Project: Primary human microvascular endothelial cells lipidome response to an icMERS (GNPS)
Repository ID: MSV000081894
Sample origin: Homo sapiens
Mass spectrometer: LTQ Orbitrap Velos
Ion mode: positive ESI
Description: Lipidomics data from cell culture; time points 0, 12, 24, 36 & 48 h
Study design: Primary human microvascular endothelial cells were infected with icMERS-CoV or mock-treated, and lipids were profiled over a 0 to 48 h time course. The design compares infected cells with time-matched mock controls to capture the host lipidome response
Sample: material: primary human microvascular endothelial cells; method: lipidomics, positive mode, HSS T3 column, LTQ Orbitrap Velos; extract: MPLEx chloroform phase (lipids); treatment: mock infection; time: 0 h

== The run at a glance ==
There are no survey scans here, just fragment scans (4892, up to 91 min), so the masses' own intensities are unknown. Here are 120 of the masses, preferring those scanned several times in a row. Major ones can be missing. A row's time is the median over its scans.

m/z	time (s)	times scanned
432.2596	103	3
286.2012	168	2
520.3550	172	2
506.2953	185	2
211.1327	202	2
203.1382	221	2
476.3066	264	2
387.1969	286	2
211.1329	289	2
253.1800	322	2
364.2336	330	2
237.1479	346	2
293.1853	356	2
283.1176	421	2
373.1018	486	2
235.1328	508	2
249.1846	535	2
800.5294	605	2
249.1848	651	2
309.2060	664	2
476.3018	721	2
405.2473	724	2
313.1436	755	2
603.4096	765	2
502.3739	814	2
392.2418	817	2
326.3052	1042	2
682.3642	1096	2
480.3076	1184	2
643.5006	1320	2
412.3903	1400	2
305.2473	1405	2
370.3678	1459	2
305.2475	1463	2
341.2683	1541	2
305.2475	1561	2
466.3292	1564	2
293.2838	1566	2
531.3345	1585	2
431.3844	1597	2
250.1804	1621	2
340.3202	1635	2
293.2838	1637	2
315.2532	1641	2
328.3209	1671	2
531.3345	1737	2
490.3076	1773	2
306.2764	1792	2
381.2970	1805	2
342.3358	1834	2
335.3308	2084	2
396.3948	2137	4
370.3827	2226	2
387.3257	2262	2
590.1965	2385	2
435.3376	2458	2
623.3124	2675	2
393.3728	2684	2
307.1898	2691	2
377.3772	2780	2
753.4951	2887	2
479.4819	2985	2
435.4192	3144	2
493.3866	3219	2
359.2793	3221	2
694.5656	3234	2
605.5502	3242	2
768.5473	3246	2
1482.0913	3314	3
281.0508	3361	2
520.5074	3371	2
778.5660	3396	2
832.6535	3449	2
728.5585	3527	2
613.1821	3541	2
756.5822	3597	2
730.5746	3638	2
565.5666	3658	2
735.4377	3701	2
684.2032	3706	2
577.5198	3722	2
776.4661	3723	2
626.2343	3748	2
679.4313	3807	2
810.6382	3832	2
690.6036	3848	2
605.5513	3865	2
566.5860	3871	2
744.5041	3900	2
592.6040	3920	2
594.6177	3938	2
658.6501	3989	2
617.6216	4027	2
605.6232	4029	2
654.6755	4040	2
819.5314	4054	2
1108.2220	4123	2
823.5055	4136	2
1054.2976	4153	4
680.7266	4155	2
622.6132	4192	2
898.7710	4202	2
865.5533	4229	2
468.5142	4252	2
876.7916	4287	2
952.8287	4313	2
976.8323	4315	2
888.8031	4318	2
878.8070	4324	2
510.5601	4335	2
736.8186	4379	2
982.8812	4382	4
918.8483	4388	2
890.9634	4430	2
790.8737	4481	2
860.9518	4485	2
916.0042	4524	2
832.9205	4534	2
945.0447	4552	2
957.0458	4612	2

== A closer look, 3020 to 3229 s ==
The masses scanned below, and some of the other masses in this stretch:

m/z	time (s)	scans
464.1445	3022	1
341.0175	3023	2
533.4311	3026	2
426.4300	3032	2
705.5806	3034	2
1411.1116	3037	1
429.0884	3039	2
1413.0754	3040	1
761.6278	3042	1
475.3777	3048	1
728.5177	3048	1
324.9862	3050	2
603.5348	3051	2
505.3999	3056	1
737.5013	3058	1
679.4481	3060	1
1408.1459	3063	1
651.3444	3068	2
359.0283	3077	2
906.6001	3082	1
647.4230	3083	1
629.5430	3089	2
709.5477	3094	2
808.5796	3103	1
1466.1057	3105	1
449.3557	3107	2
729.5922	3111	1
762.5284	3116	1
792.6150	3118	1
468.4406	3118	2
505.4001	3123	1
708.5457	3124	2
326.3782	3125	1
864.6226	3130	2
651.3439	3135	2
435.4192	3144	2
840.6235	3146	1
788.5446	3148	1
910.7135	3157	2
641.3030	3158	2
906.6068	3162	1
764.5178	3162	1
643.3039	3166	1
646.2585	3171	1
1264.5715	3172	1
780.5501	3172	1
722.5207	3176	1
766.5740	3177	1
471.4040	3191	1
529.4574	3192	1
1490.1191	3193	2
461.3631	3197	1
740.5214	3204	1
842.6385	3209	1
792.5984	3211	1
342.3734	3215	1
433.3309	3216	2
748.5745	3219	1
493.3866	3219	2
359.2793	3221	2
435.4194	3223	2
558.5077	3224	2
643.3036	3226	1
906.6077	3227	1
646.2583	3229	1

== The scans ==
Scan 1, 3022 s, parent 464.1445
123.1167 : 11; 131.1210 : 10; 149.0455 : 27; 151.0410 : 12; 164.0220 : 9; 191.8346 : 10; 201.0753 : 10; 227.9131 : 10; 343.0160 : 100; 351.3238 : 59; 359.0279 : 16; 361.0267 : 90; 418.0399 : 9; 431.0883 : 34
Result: Fragments with one fitting formula: 123.1167 C9H15+.

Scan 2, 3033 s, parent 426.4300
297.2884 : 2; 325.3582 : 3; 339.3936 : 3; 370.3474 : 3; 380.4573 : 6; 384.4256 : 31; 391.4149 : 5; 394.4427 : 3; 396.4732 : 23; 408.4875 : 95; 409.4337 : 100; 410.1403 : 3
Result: The ion is C27H56NO2+. This scan alone may not settle the call. Some main peaks are unassigned, so the spectrum may be mixed.

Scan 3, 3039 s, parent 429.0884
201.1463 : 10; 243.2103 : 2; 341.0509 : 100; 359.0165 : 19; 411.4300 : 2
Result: Likely siloxane background ion. This scan alone may not settle the call. Estimated probability 0.93.

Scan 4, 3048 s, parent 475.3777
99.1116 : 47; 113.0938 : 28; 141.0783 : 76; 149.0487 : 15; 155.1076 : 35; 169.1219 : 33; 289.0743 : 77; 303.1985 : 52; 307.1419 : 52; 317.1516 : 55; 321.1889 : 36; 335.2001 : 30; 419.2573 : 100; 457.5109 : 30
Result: Tentative composition C30H51O4+. This scan alone may not settle the call. Some main peaks are unassigned, so the spectrum may be mixed.

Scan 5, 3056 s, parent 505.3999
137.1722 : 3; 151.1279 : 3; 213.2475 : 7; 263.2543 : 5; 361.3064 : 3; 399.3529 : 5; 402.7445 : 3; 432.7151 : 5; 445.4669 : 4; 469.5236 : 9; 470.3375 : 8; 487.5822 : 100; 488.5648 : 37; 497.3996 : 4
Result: Tentative composition C30H53N2O4+. This scan alone may not settle the call. Some main peaks are unassigned, so the spectrum may be mixed.

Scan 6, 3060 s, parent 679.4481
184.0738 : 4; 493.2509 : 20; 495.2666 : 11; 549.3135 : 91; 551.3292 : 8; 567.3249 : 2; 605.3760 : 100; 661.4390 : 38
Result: Candidate ion formulas, none certain: C42H64O5P+, score 0.49; C32H63N4O11+, score 0.17. Losses from the precursor: H2O to 661.4390.

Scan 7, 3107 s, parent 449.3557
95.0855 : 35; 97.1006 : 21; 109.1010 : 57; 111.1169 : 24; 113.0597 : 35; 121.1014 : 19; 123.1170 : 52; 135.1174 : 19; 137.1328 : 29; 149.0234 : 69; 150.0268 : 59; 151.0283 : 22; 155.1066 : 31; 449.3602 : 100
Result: Fragments with one fitting formula: 155.1066 C9H15O2+, 137.1328 C10H17+, 135.1174 C10H15+, 123.1170 C9H15+, 121.1014 C9H13+, 113.0597 C6H9O2+, 111.1169 C8H15+, 109.1010 C8H13+, 97.1006 C7H13+, 95.0855 C7H11+.

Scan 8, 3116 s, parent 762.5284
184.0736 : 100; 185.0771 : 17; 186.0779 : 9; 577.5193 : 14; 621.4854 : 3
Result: C40H77NO10P+; most likely C40H76NO10P as [M+H]+. No structure assigned. Estimated probability 0.97.
Fragment ions:
- 184.0736 = C5H15NO4P+
- 577.5193 = C37H69O4+

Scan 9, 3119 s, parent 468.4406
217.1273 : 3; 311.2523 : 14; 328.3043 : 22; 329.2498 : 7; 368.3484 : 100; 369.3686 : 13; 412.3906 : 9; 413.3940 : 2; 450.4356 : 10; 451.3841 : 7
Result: The ion is C29H58NO3+. This scan alone may not settle the call. Some main peaks are unassigned, so the spectrum may be mixed.

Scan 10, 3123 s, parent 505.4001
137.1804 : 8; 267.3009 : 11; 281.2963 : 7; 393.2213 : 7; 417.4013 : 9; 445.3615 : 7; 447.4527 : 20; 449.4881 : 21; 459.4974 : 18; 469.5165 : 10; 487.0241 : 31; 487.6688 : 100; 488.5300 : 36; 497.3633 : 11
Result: Tentative composition C30H53N2O4+. This scan alone may not settle the call. Some main peaks are unassigned, so the spectrum may be mixed.

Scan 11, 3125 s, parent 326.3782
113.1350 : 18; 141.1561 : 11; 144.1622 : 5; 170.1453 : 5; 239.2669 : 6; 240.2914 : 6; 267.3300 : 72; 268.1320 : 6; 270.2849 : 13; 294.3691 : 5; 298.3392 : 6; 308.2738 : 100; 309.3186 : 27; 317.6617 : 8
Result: Tentative composition C22H48N+. Some main peaks are unassigned, so the spectrum may be mixed.

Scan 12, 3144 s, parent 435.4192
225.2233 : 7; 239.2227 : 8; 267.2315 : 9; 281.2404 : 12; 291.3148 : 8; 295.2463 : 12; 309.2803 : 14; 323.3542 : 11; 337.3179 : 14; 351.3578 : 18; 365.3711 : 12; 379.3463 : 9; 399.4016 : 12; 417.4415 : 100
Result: The ion is C29H55O2+. This scan alone may not settle the call. Some main peaks are unassigned, so the spectrum may be mixed.

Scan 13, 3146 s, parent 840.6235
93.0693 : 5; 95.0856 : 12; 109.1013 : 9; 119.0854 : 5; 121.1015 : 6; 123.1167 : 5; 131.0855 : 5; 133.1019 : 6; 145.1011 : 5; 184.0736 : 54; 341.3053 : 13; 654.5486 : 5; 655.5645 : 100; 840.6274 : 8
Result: Fragments with one fitting formula: 133.1019 C10H13+, 131.0855 C10H11+, 121.1015 C9H13+, 119.0854 C9H11+, 109.1013 C8H13+, 95.0856 C7H11+.

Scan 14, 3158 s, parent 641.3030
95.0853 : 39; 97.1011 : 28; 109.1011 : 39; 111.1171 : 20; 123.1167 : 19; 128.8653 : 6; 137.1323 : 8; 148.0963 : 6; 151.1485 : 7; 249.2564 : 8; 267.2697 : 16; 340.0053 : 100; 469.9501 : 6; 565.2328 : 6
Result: Fragments with one fitting formula: 151.1485 C11H19+, 148.0963 C6H14NO3+, 137.1323 C10H17+, 123.1167 C9H15+, 111.1171 C8H15+, 109.1011 C8H13+, 97.1011 C7H13+, 95.0853 C7H11+.

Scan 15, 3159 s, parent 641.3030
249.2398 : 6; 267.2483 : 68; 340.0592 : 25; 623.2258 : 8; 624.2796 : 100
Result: Candidate ion formulas, none certain: C35H43F2N2O7+, score 0.13.

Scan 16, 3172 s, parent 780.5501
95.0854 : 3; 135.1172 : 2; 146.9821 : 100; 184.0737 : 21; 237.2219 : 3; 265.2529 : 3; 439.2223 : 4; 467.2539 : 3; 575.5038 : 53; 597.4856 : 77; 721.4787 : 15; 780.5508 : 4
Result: C42H80NNaO8P+; most likely C42H80NO8P as [M+Na]+. No structure assigned. Estimated probability 0.83.
Fragment ions:
- 146.9821 = C2H5NaO4P+
- 721.4787 = C39H71NaO8P+ (C3H9N lost)
- 780.5508 = C42H80NNaO8P+ (precursor)

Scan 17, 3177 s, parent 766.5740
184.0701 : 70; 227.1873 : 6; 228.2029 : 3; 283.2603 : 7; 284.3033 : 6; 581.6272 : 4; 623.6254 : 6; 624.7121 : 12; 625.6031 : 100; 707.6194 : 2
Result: Tentative composition C44H81NO7P+. This scan alone may not settle the call.

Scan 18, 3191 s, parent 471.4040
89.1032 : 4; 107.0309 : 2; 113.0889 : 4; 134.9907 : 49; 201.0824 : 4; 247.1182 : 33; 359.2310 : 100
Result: The ion is C28H55O5+. This scan alone may not settle the call. Some main peaks are unassigned, so the spectrum may be mixed.

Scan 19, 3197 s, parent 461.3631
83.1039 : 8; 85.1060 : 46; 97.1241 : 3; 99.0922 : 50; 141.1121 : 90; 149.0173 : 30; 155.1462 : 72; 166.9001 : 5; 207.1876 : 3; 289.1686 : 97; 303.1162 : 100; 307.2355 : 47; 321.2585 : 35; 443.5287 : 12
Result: The ion is C29H49O4+. This scan alone may not settle the call. Some main peaks are unassigned, so the spectrum may be mixed.

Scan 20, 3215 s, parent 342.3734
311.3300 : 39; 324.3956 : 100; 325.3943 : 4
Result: Tentative composition C22H48NO+.

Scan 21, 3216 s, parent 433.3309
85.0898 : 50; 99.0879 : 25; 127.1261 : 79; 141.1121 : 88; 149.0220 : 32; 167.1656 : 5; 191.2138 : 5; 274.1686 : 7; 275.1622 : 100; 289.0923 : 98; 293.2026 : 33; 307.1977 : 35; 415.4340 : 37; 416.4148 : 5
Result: The ion is C27H45O4+. This scan alone may not settle the call. Some main peaks are unassigned, so the spectrum may be mixed.

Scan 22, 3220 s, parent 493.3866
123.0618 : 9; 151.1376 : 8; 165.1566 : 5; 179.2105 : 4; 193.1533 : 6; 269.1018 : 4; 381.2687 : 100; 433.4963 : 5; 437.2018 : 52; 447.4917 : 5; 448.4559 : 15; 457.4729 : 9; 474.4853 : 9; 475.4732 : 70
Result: The ion is C28H54NaO5+. This scan alone may not settle the call. Some main peaks are unassigned, so the spectrum may be mixed.

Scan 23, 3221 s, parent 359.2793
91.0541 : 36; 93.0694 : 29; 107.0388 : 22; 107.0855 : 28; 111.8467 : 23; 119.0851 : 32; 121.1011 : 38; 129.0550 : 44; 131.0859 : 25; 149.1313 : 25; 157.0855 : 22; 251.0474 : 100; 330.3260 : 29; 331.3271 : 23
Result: Fragments with one fitting formula: 131.0859 C10H11+, 129.0550 C6H9O3+, 121.1011 C9H13+, 119.0851 C9H11+, 107.0855 C8H11+, 93.0694 C7H9+, 91.0541 C7H7+. Commonly read as 91.0541 (benzyl or tropylium), though other structures fit.

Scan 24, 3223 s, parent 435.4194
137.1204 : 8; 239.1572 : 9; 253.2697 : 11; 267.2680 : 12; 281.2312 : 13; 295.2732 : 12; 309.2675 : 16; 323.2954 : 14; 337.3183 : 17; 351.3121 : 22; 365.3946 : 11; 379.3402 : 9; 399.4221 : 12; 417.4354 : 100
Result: The ion is C29H55O2+. This scan alone may not settle the call. Some main peaks are unassigned, so the spectrum may be mixed.

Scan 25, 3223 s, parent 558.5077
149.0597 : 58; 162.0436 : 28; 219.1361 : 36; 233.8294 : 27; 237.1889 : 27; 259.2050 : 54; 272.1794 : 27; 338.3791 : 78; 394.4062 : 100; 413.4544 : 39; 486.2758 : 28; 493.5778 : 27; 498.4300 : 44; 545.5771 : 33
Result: Tentative composition C33H68NO5+. This scan alone may not settle the call.

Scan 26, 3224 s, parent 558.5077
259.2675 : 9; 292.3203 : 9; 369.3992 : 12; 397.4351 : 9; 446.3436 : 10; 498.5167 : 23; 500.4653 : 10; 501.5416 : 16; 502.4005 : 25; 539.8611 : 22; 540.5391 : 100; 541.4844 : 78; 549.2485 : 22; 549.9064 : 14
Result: Tentative composition C33H68NO5+. This scan alone may not settle the call.

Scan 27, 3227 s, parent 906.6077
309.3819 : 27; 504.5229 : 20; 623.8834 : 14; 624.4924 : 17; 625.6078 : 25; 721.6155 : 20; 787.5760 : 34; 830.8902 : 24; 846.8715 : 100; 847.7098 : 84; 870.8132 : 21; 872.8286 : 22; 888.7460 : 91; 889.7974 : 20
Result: Tentative composition C47H89NO13P+. This scan alone may not settle the call. Some main peaks are unassigned, so the spectrum may be mixed.

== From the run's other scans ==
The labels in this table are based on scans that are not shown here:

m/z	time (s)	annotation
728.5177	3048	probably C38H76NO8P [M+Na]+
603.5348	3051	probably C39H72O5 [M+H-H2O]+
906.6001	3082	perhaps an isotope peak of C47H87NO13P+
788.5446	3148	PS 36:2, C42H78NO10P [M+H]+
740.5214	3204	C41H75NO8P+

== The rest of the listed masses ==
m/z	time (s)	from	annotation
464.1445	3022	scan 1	not assigned
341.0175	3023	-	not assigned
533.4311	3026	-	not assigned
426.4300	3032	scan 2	probably C27H56NO2+ (the spectrum may be mixed)
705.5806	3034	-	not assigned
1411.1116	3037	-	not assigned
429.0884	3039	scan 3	probably a siloxane background ion
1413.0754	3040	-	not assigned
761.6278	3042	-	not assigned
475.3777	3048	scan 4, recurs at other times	tentatively C30H51O4+ (the spectrum may be mixed) (perhaps background, or a peak's tail)
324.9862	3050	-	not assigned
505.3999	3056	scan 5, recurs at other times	tentatively C30H53N2O4+ (the spectrum may be mixed) (perhaps background, or a peak's tail)
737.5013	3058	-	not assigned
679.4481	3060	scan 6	not assigned
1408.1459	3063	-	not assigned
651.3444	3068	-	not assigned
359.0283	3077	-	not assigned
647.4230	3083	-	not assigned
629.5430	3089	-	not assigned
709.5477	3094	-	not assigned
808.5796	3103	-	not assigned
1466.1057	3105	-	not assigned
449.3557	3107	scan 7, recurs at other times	not assigned (perhaps background, or a peak's tail)
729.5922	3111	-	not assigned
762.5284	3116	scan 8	probably C40H76NO10P [M+H]+
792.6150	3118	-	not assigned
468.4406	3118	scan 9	probably C29H58NO3+ (the spectrum may be mixed)
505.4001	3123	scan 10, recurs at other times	tentatively C30H53N2O4+ (the spectrum may be mixed) (perhaps background, or a peak's tail)
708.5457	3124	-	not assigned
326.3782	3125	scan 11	tentatively C22H48N+ (the spectrum may be mixed)
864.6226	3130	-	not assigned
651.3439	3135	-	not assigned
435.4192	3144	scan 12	probably C29H55O2+ (the spectrum may be mixed)
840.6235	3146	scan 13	not assigned
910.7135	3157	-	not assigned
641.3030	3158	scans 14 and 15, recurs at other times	not assigned (perhaps background, or a peak's tail)
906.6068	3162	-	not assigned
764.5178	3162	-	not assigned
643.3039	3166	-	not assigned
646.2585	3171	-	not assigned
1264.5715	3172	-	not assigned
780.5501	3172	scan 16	probably C42H80NO8P [M+Na]+
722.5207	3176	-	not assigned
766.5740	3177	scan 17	tentatively C44H81NO7P+
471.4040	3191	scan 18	probably C28H55O5+ (the spectrum may be mixed)
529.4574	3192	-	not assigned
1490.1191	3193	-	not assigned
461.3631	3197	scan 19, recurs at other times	probably C29H49O4+ (the spectrum may be mixed) (perhaps background, or a peak's tail)
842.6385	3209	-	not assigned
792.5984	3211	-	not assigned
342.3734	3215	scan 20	tentatively C22H48NO+
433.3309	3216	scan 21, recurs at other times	probably C27H45O4+ (the spectrum may be mixed) (perhaps background, or a peak's tail)
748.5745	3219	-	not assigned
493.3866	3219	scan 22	probably C28H54NaO5+ (the spectrum may be mixed)
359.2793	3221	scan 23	not assigned
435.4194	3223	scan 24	probably C29H55O2+ (the spectrum may be mixed)
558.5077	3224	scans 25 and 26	tentatively C33H68NO5+
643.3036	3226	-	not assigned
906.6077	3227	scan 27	tentatively C47H89NO13P+ (the spectrum may be mixed)
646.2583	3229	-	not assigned